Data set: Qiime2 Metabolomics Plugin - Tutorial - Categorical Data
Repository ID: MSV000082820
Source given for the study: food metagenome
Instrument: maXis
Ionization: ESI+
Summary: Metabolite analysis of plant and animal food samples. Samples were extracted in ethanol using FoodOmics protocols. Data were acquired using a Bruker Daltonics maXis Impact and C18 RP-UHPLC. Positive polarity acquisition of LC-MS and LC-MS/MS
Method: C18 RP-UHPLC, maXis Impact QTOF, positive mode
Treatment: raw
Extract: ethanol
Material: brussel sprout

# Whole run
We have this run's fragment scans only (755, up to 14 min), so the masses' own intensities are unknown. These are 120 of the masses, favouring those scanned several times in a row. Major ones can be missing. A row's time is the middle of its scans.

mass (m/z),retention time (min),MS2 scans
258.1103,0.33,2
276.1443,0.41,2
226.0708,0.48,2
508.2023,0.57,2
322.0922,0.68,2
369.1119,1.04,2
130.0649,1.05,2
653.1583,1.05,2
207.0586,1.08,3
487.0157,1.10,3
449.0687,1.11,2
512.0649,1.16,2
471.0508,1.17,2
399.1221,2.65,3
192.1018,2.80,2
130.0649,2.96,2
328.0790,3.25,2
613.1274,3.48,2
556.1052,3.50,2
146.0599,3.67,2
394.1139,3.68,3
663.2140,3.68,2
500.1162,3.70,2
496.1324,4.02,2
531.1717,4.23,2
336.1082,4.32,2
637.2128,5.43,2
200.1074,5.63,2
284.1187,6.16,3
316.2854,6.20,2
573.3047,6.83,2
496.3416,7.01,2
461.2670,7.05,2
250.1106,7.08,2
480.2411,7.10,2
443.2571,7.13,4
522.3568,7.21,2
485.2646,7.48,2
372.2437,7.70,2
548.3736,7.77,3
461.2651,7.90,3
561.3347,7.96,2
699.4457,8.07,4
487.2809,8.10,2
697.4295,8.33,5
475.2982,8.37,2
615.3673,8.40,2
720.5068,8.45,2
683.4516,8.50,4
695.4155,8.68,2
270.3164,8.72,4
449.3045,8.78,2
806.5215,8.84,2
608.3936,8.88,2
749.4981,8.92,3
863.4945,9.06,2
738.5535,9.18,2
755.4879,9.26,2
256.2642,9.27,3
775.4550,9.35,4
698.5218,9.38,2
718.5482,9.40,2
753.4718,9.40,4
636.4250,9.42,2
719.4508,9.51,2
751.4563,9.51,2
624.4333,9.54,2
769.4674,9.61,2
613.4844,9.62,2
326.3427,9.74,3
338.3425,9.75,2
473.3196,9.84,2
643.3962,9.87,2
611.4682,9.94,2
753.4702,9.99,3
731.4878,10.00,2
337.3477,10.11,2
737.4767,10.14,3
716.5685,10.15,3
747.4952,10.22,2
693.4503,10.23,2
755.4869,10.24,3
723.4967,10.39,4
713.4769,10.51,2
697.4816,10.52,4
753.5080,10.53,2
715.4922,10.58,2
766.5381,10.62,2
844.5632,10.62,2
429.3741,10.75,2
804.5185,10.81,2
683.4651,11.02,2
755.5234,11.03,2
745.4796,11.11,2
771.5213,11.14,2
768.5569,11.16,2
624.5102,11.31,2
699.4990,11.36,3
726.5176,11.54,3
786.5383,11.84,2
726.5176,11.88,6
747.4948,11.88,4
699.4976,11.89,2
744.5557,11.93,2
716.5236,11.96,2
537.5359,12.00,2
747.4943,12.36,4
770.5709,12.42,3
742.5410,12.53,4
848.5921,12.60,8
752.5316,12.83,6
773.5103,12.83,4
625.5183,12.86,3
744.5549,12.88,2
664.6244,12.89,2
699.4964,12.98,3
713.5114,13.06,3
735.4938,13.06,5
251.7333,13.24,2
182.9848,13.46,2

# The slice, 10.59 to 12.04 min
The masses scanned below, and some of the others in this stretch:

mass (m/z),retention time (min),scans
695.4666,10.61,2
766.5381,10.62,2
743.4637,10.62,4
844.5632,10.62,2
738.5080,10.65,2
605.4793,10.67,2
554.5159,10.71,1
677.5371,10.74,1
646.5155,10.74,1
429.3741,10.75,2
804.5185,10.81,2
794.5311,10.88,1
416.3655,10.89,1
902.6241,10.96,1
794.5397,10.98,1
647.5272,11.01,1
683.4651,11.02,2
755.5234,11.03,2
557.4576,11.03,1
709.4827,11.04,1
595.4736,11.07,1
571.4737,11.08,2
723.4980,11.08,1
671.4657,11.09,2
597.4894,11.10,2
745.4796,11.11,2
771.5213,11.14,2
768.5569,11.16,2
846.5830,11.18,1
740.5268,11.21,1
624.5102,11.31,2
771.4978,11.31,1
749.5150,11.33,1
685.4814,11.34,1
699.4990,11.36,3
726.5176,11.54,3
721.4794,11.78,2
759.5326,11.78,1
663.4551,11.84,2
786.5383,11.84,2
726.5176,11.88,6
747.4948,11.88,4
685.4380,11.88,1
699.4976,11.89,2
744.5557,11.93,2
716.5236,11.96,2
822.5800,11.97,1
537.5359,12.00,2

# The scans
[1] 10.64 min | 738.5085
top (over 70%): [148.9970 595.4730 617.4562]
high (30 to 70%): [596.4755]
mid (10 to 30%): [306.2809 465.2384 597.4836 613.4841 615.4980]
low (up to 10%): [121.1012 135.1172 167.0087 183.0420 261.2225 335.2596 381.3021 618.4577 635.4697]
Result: Tentative composition C41H73NO8P+. (p = 0.71).
Annotated peaks:
- 121.1012 C9H13+
- 135.1172 C10H15+
- 183.0420 C5H12O5P+
- 261.2225 C18H29O+
- 306.2809 C20H36NO+
- 335.2596 C21H35O3+
- 465.2384 C25H38O6P+
- 615.4980 C39H67O5+
- 617.4562 C34H66O7P+
- 635.4697 C41H63O5+
Possible structures for C41H69O8P [M+NH4]+ (probability):
- 19% CCC=CCC=CCC=CCCCCCCCC(=O)OCC(COP(=O)(O)OCC)OC(=O)CCCCCCCC=CCC=CCC=CCC
- 81% not listed

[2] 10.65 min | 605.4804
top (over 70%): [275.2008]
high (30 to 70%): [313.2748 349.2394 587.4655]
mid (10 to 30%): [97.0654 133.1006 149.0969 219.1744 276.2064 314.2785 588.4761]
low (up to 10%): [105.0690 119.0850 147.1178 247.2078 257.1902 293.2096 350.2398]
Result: Tentative composition C37H65O6+.
Annotated peaks:
- 97.0654 C6H9O+
- 105.0690 C8H9+
- 119.0850 C9H11+
- 133.1006 C10H13+
- 147.1178 C11H15+
- 149.0969 C10H13O+
- 219.1744 C15H23O+
- 257.1902 C18H25O+
- 275.2008 C18H27O2+
- 293.2096 C18H29O3+
- 313.2748 C19H37O3+
- 349.2394 C21H33O4+
- 587.4655 C37H63O5+ (H2O lost)
- 588.4761 C37H64O5+•

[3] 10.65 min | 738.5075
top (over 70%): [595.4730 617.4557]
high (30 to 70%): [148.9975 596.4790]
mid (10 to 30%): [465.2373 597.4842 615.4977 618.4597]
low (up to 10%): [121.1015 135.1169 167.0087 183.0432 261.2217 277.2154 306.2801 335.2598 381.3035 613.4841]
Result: Tentative composition C41H73NO8P+. (p = 0.71).
Annotated peaks:
- 121.1015 C9H13+
- 135.1169 C10H15+
- 183.0432 C12H7O2+
- 261.2217 C18H29O+
- 277.2154 C18H29O2+
- 306.2801 C20H36NO+
- 335.2598 C21H35O3+
- 465.2373 C25H38O6P+
- 615.4977 C39H67O5+
- 617.4557 C34H66O7P+
Possible structures for C41H69O8P [M+NH4]+ (probability):
- 19% CCC=CCC=CCC=CCCCCCCCC(=O)OCC(COP(=O)(O)OCC)OC(=O)CCCCCCCC=CCC=CCC=CCC
- 81% not listed

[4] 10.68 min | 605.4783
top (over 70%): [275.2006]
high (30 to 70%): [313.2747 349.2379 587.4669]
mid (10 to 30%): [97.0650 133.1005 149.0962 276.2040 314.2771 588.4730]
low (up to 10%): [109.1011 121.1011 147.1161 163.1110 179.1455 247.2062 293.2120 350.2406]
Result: Tentative composition C37H65O6+.
Annotated peaks:
- 97.0650 C6H9O+
- 109.1011 C8H13+
- 121.1011 C9H13+
- 133.1005 C10H13+
- 147.1161 C11H15+
- 149.0962 C10H13O+
- 163.1110 C11H15O+
- 247.2062 C17H27O+
- 275.2006 C18H27O2+
- 293.2120 C18H29O3+
- 313.2747 C19H37O3+
- 349.2379 C21H33O4+
- 587.4669 C37H63O5+ (H2O lost)

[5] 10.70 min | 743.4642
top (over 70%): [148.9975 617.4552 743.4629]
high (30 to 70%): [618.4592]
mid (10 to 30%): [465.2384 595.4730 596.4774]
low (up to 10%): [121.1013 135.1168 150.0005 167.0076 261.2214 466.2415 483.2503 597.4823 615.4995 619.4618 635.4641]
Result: Tentatively CCC=CCC=CCC=CCCCCCCCC(=O)OCC(COP(=O)(O)OCC)OC(=O)CCCCCCCC=CCC=CCC=CCC or a related isomer (C41H69O8P, [M+Na]+). (p = 0.52). Likely class: Glycerophospholipids.
Annotated peaks:
- 148.9975 C2H7NaO4P+
- 167.0076 C2H9NaO5P+
- 743.4629 precursor

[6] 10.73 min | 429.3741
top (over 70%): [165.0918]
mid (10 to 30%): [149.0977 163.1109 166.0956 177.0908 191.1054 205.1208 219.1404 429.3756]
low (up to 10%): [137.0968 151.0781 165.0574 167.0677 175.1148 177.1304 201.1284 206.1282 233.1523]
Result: Tentative composition C29H49O2+. (p = 0.58).
Annotated peaks:
- 137.0968 C9H13O+
- 163.1109 C11H15O+
- 165.0918 C10H13O2+
- 177.0908 C11H13O2+
- 191.1054 C12H15O2+
- 201.1284 C14H17O+
- 205.1208 C13H17O2+
- 233.1523 C15H21O2+
- 429.3756 precursor

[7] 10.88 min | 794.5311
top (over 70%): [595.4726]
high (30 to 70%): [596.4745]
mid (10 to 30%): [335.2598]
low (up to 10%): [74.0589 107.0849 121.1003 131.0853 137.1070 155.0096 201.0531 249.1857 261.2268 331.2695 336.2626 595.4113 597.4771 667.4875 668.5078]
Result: Tentative composition C40H76NO14+. The call may need more than this one scan. (p = 0.58).
Annotated peaks:
- 107.0849 C8H11+
- 121.1003 C9H13+
- 201.0531 C12H9O3+
- 249.1857 C16H25O2+
- 335.2598 C21H35O3+
- 595.4726 C39H63O4+
- 668.5078 C38H70NO8+

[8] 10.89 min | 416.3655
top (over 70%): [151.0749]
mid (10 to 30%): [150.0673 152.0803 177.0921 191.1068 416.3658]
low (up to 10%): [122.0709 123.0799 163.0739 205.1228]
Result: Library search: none. Ranked ion formulas (unconfirmed): C26H46N3O+, score 0.14.

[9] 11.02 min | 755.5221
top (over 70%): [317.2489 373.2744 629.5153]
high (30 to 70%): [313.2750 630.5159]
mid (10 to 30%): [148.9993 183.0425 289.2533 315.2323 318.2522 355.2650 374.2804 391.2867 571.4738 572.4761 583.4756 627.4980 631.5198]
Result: Tentative composition C42H76O9P+. (p = 0.56).
Annotated peaks:
- 148.9993 C4H6O4P+
- 183.0425 C5H12O5P+
- 289.2533 C20H33O+
- 313.2750 C19H37O3+
- 315.2323 C21H31O2+
- 317.2489 C21H33O2+
- 355.2650 C24H35O2+
- 373.2744 C24H37O3+
- 391.2867 C24H39O4+
- 571.4738 C37H63O4+
- 583.4756 C38H63O4+
- 629.5153 C40H69O5+
- 630.5159 C40H71O3P+•

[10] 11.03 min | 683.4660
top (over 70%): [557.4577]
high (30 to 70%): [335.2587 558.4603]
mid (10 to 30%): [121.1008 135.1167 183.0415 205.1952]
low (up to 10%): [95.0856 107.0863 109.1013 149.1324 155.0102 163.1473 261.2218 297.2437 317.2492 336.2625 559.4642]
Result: Ion C38H68O8P+, likely [M+H]+ of C38H67O8P; structure open. (p = 0.99). Likely class: Glycerophospholipids.
Annotated peaks:
- 121.1008 C9H13+
- 135.1167 C10H15+
- 149.1324 C11H17+
- 155.0102 C3H8O5P+
- 183.0415 C5H12O5P+
- 205.1952 C15H25+
- 261.2218 C18H29O+
- 297.2437 C18H33O3+
- 335.2587 C21H35O3+
- 557.4577 C36H61O4+

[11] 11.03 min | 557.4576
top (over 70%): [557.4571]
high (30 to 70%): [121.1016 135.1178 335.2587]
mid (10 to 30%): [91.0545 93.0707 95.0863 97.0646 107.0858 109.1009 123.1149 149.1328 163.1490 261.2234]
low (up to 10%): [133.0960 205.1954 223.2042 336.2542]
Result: Tentative composition C36H61O4+. (p = 0.77).
Annotated peaks:
- 91.0545 C7H7+
- 93.0707 C7H9+
- 95.0863 C7H11+
- 97.0646 C6H9O+
- 107.0858 C8H11+
- 109.1009 C8H13+
- 121.1016 C9H13+
- 135.1178 C10H15+
- 149.1328 C11H17+
- 163.1490 C12H19+
- 205.1954 C15H25+
- 223.2042 C15H27O+
- 335.2587 C21H35O3+
- 557.4571 precursor

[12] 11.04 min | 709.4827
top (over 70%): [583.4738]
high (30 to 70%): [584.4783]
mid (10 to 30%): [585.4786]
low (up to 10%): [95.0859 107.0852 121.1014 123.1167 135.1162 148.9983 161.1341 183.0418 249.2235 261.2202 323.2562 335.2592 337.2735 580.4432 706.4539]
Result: Tentatively CCC=CCC=CCC=CCCCCCCCC(=O)OC(COC(=O)CCCCCCCC=CCC=CCCCC)COP(=O)(O)OCC or a related isomer (C40H69O8P, [M+H]+). (p = 0.50). Likely class: Glycerophospholipids.
Annotated peaks:
- 121.1014 C9H13+
- 183.0418 C5H12O5P+
- 323.2562 C20H35O3+
- 335.2592 C21H35O3+
Possible structures for C40H69O8P [M+H]+ (probability):
- 32% CCC=CCC=CCC=CCCCCCCCC(=O)OC(COC(=O)CCCCCCCC=CCC=CCCCC)COP(=O)(O)OCC
- 17% CCC=CCC=CCC=CCCCCCC(=O)OC(COC(=O)CCCCCCCC=CCC=CCCCCCC)COP(=O)(O)OCC
- 8% CCC=CCC=CCC=CCC=CCCCCCCCCC(=O)OC(COC(=O)CCCCCCCC=CCCC)COP(=O)(O)OCC
- 6% CCC=CCC=CCC=CCC=CCCCCCCC(=O)OC(COC(=O)CCCCCCCC=CCCCCC)COP(=O)(O)OCC
- 6% CCC=CCC=CCC=CCC=CCCCCC(=O)OC(COC(=O)CCCCCCCC=CCCCCCCC)COP(=O)(O)OCC
- 31% not listed

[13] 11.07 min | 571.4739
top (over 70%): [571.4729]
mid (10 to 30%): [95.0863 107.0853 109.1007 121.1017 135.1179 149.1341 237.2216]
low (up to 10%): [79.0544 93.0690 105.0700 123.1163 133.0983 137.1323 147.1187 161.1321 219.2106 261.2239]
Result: Tentative composition C37H63O4+. (p = 0.54).
Annotated peaks:
- 79.0544 C6H7+
- 93.0690 C7H9+
- 95.0863 C7H11+
- 105.0700 C8H9+
- 107.0853 C8H11+
- 109.1007 C8H13+
- 121.1017 C9H13+
- 123.1163 C9H15+
- 135.1179 C10H15+
- 137.1323 C10H17+
- 161.1321 C12H17+
- 219.2106 C16H27+
- 237.2216 C16H29O+
- 571.4729 precursor

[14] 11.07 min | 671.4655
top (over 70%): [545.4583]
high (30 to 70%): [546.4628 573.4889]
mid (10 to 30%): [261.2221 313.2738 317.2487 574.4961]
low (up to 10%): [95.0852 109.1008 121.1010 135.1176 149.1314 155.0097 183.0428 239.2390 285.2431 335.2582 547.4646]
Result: Tentatively CCC=CCC=CCC=CCCCCCCCC(=O)OC(COC(=O)CCCCCCCCCCCCC)COP(=O)(O)OCC or a related isomer (C37H67O8P, [M+H]+). (p = 0.52). Likely class: Glycerophospholipids.
Annotated peaks:
- 95.0852 C7H11+
- 109.1008 C8H13+
- 121.1010 C9H13+
- 135.1176 C10H15+
- 149.1314 C11H17+
- 155.0097 C3H8O5P+
- 261.2221 C18H29O+
- 285.2431 C17H33O3+
- 313.2738 C19H37O3+
- 317.2487 C21H33O2+
- 335.2582 C21H35O3+
- 545.4583 C35H61O4+
- 573.4889 C37H65O4+ (H3PO4 lost)
- 574.4961 C37H66O4+•

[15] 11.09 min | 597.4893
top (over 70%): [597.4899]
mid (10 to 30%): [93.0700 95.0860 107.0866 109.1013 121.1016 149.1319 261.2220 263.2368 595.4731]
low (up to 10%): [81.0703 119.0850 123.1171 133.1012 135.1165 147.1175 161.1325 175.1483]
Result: Tentative composition C39H65O4+. (p = 0.68).
Annotated peaks:
- 81.0703 C6H9+
- 93.0700 C7H9+
- 95.0860 C7H11+
- 107.0866 C8H11+
- 109.1013 C8H13+
- 119.0850 C9H11+
- 121.1016 C9H13+
- 123.1171 C9H15+
- 133.1012 C10H13+
- 135.1165 C10H15+
- 147.1175 C11H15+
- 149.1319 C11H17+
- 161.1325 C12H17+
- 175.1483 C13H19+
- 261.2220 C18H29O+
- 263.2368 C18H31O+
- 597.4899 precursor

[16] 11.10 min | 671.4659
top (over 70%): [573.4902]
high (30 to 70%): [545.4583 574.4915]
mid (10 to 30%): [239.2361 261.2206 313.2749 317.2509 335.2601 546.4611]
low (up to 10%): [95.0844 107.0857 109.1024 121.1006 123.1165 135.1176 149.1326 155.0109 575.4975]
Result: Ion C37H68O8P+, likely [M+H]+ of C37H67O8P; structure open. (p = 0.94). Likely class: Glycerophospholipids.
Annotated peaks:
- 95.0844 C7H11+
- 107.0857 C8H11+
- 109.1024 C8H13+
- 121.1006 C9H13+
- 123.1165 C9H15+
- 135.1176 C10H15+
- 149.1326 C11H17+
- 155.0109 C3H8O5P+
- 239.2361 C16H31O+
- 261.2206 C18H29O+
- 313.2749 C19H37O3+
- 335.2601 C21H35O3+
- 545.4583 C35H61O4+
- 546.4611 C35H62O4+•
- 573.4902 C37H65O4+ (H3PO4 lost)

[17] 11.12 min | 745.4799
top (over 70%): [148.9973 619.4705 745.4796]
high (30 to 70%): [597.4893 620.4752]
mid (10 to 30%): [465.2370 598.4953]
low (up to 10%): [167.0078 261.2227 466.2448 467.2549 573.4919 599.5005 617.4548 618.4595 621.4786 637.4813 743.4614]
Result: Ion C41H71NaO8P+, likely [M+Na]+ of C41H71O8P; structure open. (p = 0.95). Likely class: Glycerophospholipids.
Annotated peaks:
- 148.9973 C2H7NaO4P+
- 167.0078 C2H9NaO5P+
- 745.4796 precursor

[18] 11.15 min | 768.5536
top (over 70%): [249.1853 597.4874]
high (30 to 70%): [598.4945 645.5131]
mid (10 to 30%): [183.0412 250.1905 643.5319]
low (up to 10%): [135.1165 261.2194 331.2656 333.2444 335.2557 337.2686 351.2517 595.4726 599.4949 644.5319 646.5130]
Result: Tentative composition C43H79NO8P+. (p = 0.58).
Annotated peaks:
- 135.1165 C10H15+
- 183.0412 C5H12O5P+
- 249.1853 C16H25O2+
- 261.2194 C18H29O+
- 335.2557 C21H35O3+
- 351.2517 C21H35O4+
- 643.5319 C41H71O5+
- 646.5130 C36H73NO6P+

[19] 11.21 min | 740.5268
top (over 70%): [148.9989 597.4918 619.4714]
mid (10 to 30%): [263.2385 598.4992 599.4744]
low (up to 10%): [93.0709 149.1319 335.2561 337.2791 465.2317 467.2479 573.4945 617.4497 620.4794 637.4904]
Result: Tentative composition C41H75NO8P+. (p = 0.88). Likely class: Glycerophospholipids.
Annotated peaks:
- 93.0709 C7H9+
- 148.9989 C4H6O4P+
- 149.1319 C11H17+
- 263.2385 C18H31O+
- 335.2561 C21H35O3+
- 597.4918 C39H65O4+
- 617.4497 C34H66O7P+
- 619.4714 C34H68O7P+
- 620.4794 C37H67NO4P+

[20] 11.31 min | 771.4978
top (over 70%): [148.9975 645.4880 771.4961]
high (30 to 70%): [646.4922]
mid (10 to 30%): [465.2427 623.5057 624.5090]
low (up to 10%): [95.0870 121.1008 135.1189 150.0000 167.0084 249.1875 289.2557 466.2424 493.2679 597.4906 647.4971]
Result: Ion C43H73NaO8P+, likely [M+Na]+ of C43H73O8P; structure open. This ion alone may not settle the call. (p = 0.79).
Annotated peaks:
- 148.9975 C2H7NaO4P+
- 167.0084 C2H9NaO5P+
- 597.4906 C39H65O4+
- 623.5057 C41H67O4+
- 771.4961 precursor

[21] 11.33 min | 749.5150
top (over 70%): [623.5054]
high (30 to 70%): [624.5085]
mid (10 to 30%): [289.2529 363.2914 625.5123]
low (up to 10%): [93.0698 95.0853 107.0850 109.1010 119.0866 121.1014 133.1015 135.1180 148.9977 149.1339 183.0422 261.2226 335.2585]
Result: Appears at about the same time as scan 20, and together they fit one molecule, C43H73O8P, as [M+Na]+ there and [M+H]+ here. So this ion is probably C43H74O8P+.
Annotated peaks:
- 93.0698 C7H9+
- 95.0853 C7H11+
- 107.0850 C8H11+
- 109.1010 C8H13+
- 119.0866 C9H11+
- 121.1014 C9H13+
- 133.1015 C10H13+
- 135.1180 C10H15+
- 183.0422 C5H12O5P+
- 261.2226 C18H29O+
- 289.2529 C20H33O+
- 335.2585 C21H35O3+
- 363.2914 C23H39O3+
- 624.5085 C41H68O4+•

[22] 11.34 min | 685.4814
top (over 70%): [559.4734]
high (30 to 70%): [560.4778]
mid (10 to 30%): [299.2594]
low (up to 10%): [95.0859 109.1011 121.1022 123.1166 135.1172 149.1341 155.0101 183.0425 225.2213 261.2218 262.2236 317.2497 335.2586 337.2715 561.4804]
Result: Tentatively CCC=CCC=CCC=CCCCCCCCC(=O)OC(COC(=O)CCCCCCCCCCCCCC)COP(=O)(O)OCC or a related isomer (C38H69O8P, [M+H]+). (p = 0.51). Likely class: Glycerophospholipids.
Annotated peaks:
- 121.1022 C9H13+
- 135.1172 C10H15+
- 225.2213 C15H29O+
- 261.2218 C18H29O+
- 299.2594 C18H35O3+
- 317.2497 C21H33O2+
- 335.2586 C21H35O3+
- 559.4734 C36H63O4+

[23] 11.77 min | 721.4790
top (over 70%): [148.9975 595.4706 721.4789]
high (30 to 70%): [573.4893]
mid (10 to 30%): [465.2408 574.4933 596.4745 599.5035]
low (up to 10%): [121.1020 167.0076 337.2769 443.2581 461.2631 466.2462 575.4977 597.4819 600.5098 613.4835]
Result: Ion C39H71NaO8P+, likely [M+Na]+ of C39H71O8P; structure open. (p = 0.98). Likely class: Glycerophospholipids.
Annotated peaks:
- 148.9975 C2H7NaO4P+
- 167.0076 C2H9NaO5P+
- 465.2408 C23H39NaO6P+
- 597.4819 C37H66NaO4+
- 599.5035 C37H68NaO4+
- 721.4789 precursor

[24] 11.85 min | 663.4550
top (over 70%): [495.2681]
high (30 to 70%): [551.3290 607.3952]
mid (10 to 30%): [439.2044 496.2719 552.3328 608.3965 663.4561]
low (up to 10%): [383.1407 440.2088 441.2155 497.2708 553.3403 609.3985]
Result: [M+H]+ of Tris(2,4-di-tert-butylphenyl)phosphate (C42H63O4P); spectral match. CC(C)(C)c1ccc(OP(=O)(Oc2ccc(C(C)(C)C)cc2C(C)(C)C)Oc2ccc(C(C)(C)C)cc2C(C)(C)C)c(C(C)(C)C)c1.
Annotated peaks:
- 383.1407 C22H24O4P+
- 439.2044 C26H32O4P+
- 441.2155 C26H34O4P+
- 495.2681 C30H40O4P+
- 551.3290 C34H48O4P+
- 553.3403 C34H50O4P+
- 607.3952 C38H56O4P+ (C4H8 lost)
- 663.4561 precursor

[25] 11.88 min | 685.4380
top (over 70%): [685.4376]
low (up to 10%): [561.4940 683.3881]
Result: Elutes with scan 24, and together they fit one molecule, C42H63O4P, as [M+H]+ there and [M+Na]+ here. That would make the ion C42H63NaO4P+.

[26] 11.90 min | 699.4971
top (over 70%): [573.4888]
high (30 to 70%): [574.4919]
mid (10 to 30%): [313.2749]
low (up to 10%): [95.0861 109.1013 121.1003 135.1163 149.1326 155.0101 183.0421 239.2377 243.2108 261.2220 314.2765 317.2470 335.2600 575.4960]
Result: Ion C39H72O8P+, likely [M+H]+ of C39H71O8P; structure open. (p = 0.99). Likely class: Glycerophospholipids.
Annotated peaks:
- 121.1003 C9H13+
- 135.1163 C10H15+
- 183.0421 C5H12O5P+
- 239.2377 C16H31O+
- 261.2220 C18H29O+
- 313.2749 C19H37O3+
- 317.2470 C21H33O2+
- 335.2600 C21H35O3+
- 573.4888 C37H65O4+

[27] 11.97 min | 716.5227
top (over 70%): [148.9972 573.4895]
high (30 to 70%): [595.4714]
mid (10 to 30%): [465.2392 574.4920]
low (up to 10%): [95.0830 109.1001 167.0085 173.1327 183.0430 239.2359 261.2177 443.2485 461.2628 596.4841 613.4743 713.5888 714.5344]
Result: Elutes with scan 26, and the two masses fit one molecule, C39H71O8P, as [M+H]+ there and [M+NH4]+ here. The ion is then C39H75NO8P+.
Annotated peaks:
- 461.2628 C23H42O7P+
- 573.4895 C37H65O4+
- 595.4714 C32H68O7P+

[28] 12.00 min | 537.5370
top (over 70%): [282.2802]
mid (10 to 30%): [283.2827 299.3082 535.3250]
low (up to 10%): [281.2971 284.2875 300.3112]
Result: Tentatively N-[2-(hexadecanoylamino)ethyl]hexadecanamide, CCCCCCCCCCCCCCCC(=O)NCCNC(=O)CCCCCCCCCCCCCCC or a related isomer (C34H68N2O2, [M+H]+). (p = 0.59). Likely class: Fatty Acyls. A better scan would help confirm this.
Annotated peaks:
- 281.2971 C18H37N2+
- 282.2802 C18H36NO+

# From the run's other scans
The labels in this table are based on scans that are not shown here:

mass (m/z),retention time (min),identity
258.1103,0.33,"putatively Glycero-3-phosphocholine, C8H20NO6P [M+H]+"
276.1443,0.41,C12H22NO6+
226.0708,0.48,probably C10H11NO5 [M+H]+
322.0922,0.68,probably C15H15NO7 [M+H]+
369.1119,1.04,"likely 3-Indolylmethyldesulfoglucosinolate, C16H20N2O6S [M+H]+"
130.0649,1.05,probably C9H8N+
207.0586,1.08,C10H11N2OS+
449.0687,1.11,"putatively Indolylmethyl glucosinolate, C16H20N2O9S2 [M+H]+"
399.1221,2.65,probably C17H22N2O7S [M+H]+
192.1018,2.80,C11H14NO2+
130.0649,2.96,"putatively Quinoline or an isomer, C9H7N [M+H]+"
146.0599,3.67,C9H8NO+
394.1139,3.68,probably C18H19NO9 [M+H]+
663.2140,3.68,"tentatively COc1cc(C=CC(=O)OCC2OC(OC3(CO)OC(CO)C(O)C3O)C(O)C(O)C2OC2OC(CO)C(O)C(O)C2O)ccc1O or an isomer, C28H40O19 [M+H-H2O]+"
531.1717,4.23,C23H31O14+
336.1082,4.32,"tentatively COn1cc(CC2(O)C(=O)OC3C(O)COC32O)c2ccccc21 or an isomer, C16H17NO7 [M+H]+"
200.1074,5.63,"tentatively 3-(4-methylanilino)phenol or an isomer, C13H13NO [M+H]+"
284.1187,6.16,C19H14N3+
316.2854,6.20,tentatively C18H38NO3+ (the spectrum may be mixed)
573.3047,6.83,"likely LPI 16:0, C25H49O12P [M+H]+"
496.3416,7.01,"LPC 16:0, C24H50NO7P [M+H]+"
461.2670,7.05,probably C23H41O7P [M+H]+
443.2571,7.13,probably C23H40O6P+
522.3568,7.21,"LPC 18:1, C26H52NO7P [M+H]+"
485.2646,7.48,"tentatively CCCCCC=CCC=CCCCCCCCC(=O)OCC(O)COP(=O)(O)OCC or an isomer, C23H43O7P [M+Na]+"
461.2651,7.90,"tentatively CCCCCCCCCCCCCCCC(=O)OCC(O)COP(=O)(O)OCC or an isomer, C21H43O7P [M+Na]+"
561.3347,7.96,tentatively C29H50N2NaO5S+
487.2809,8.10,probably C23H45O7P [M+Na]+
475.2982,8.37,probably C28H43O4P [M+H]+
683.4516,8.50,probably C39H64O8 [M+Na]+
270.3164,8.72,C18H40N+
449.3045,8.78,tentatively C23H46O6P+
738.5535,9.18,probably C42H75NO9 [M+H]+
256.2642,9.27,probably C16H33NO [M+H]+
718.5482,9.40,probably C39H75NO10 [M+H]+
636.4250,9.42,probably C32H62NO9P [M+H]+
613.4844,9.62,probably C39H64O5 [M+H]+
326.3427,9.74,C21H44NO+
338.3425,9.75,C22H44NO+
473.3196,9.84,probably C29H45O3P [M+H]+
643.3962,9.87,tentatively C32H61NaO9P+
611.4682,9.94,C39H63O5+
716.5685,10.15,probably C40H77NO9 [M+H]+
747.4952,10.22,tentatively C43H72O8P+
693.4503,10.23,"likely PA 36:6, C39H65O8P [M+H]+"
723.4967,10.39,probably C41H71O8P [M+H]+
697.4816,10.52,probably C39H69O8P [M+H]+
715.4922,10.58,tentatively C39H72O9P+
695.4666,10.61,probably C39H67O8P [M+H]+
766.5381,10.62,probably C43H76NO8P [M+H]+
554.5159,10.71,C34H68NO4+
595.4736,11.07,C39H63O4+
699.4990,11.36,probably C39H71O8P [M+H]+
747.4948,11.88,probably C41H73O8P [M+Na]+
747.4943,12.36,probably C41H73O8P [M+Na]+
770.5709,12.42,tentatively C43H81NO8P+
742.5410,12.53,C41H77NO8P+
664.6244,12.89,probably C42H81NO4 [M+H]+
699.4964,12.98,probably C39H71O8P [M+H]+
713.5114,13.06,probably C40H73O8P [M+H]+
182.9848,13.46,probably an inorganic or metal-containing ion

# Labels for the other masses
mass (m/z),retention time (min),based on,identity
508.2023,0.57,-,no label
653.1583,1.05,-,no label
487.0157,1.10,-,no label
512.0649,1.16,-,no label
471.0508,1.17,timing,probably [M+Na]+ of the molecule that gives 449.0687 (putatively Indolylmethyl glucosinolate)
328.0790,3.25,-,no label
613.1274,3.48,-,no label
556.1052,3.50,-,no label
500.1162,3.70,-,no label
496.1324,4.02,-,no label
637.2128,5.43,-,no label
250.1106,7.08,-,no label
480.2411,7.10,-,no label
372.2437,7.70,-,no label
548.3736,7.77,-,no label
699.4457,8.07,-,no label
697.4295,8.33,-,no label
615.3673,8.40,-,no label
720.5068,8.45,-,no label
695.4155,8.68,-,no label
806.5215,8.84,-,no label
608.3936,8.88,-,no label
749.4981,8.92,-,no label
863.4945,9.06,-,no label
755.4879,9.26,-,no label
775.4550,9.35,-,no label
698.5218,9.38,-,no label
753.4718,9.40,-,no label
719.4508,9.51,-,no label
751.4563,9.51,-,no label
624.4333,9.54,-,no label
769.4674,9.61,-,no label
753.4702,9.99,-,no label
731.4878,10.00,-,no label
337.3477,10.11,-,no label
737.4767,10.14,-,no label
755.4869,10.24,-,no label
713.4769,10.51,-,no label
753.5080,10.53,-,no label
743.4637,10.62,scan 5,"tentatively CCC=CCC=CCC=CCCCCCCCC(=O)OCC(COP(=O)(O)OCC)OC(=O)CCCCCCCC=CCC=CCC=CCC or an isomer, C41H69O8P [M+Na]+"
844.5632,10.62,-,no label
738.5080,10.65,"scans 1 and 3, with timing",probably [M+NH4]+ of the molecule that gives 743.4637 (C41H69O8P)
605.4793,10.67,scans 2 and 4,tentatively C37H65O6+
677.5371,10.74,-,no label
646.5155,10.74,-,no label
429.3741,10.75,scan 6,tentatively C29H49O2+
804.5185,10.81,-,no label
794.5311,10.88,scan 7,tentatively C40H76NO14+
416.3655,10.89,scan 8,no label
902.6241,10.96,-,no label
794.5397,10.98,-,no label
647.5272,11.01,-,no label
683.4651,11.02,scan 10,probably C38H67O8P [M+H]+
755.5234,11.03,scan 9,tentatively C42H76O9P+
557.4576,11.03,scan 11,tentatively C36H61O4+
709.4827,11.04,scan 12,"tentatively CCC=CCC=CCC=CCCCCCCCC(=O)OC(COC(=O)CCCCCCCC=CCC=CCCCC)COP(=O)(O)OCC or an isomer, C40H69O8P [M+H]+"
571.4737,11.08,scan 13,tentatively C37H63O4+
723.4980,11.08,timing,probably [M+H]+ of the molecule that gives 745.4796 (C41H71O8P)
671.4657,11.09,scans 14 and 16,"tentatively CCC=CCC=CCC=CCCCCCCCC(=O)OC(COC(=O)CCCCCCCCCCCCC)COP(=O)(O)OCC or an isomer, C37H67O8P [M+H]+"
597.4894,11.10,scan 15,tentatively C39H65O4+
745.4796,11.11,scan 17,probably C41H71O8P [M+Na]+
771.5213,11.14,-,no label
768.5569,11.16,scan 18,tentatively C43H79NO8P+
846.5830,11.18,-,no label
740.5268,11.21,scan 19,tentatively C41H75NO8P+
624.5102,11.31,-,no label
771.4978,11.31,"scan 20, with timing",probably [M+Na]+ of the molecule that gives 749.5150 (C43H73O8P)
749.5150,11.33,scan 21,probably C43H73O8P [M+H]+
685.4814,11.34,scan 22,"tentatively CCC=CCC=CCC=CCCCCCCCC(=O)OC(COC(=O)CCCCCCCCCCCCCC)COP(=O)(O)OCC or an isomer, C38H69O8P [M+H]+"
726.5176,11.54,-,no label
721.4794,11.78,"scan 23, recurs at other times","probably C39H71O8P [M+Na]+ (perhaps background, or a peak's tail)"
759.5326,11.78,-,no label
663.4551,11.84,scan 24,"putatively Tris(2,4-di-tert-butylphenyl)phosphate, C42H63O4P [M+H]+, usually a lab contaminant"
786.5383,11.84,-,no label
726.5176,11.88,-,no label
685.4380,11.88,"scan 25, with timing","probably [M+Na]+ of the molecule that gives 663.4551 (putatively Tris(2,4-di-tert-butylphenyl)phosphate), usually a lab contaminant"
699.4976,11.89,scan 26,probably C39H71O8P [M+H]+
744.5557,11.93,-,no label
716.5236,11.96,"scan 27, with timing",probably [M+NH4]+ of the molecule that gives 699.4976 (C39H71O8P)
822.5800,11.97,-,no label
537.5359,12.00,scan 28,"tentatively N-[2-(hexadecanoylamino)ethyl]hexadecanamide or an isomer, C34H68N2O2 [M+H]+, usually a lab contaminant"
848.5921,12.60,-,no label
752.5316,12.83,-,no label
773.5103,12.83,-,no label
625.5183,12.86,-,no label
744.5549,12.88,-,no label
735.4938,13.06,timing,probably [M+Na]+ of the molecule that gives 713.5114 (C40H73O8P)
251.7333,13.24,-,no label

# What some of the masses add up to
- At 1.11 min, 2 masses probably come from one molecule, putatively Indolylmethyl glucosinolate (C16H20N2O9S2): 449.0687 [M+H]+ and 471.0508 [M+Na]+.
- At 10.62 min, 2 masses probably come from one molecule, tentatively CCC=CCC=CCC=CCCCCCCCC(=O)OCC(COP(=O)(O)OCC)OC(=O)CCCCCCCC=CCC=CCC=CCC or an isomer (C41H69O8P): 743.4637 [M+Na]+ and 738.5080 [M+NH4]+.
- At 11.11 min, 2 masses probably come from one molecule, C41H71O8P: 745.4796 [M+Na]+ and 723.4980 [M+H]+.
- At 11.33 min, 2 masses probably come from one molecule, C43H73O8P: 749.5150 [M+H]+ and 771.4978 [M+Na]+.
- At 11.84 min, 2 masses probably come from one molecule, putatively Tris(2,4-di-tert-butylphenyl)phosphate (C42H63O4P), usually a lab contaminant: 663.4551 [M+H]+ and 685.4380 [M+Na]+.
- At 11.89 min, 2 masses probably come from one molecule, C39H71O8P: 699.4976 [M+H]+ and 716.5236 [M+NH4]+.
- At 13.06 min, 2 masses probably come from one molecule, C40H73O8P: 713.5114 [M+H]+ and 735.4938 [M+Na]+.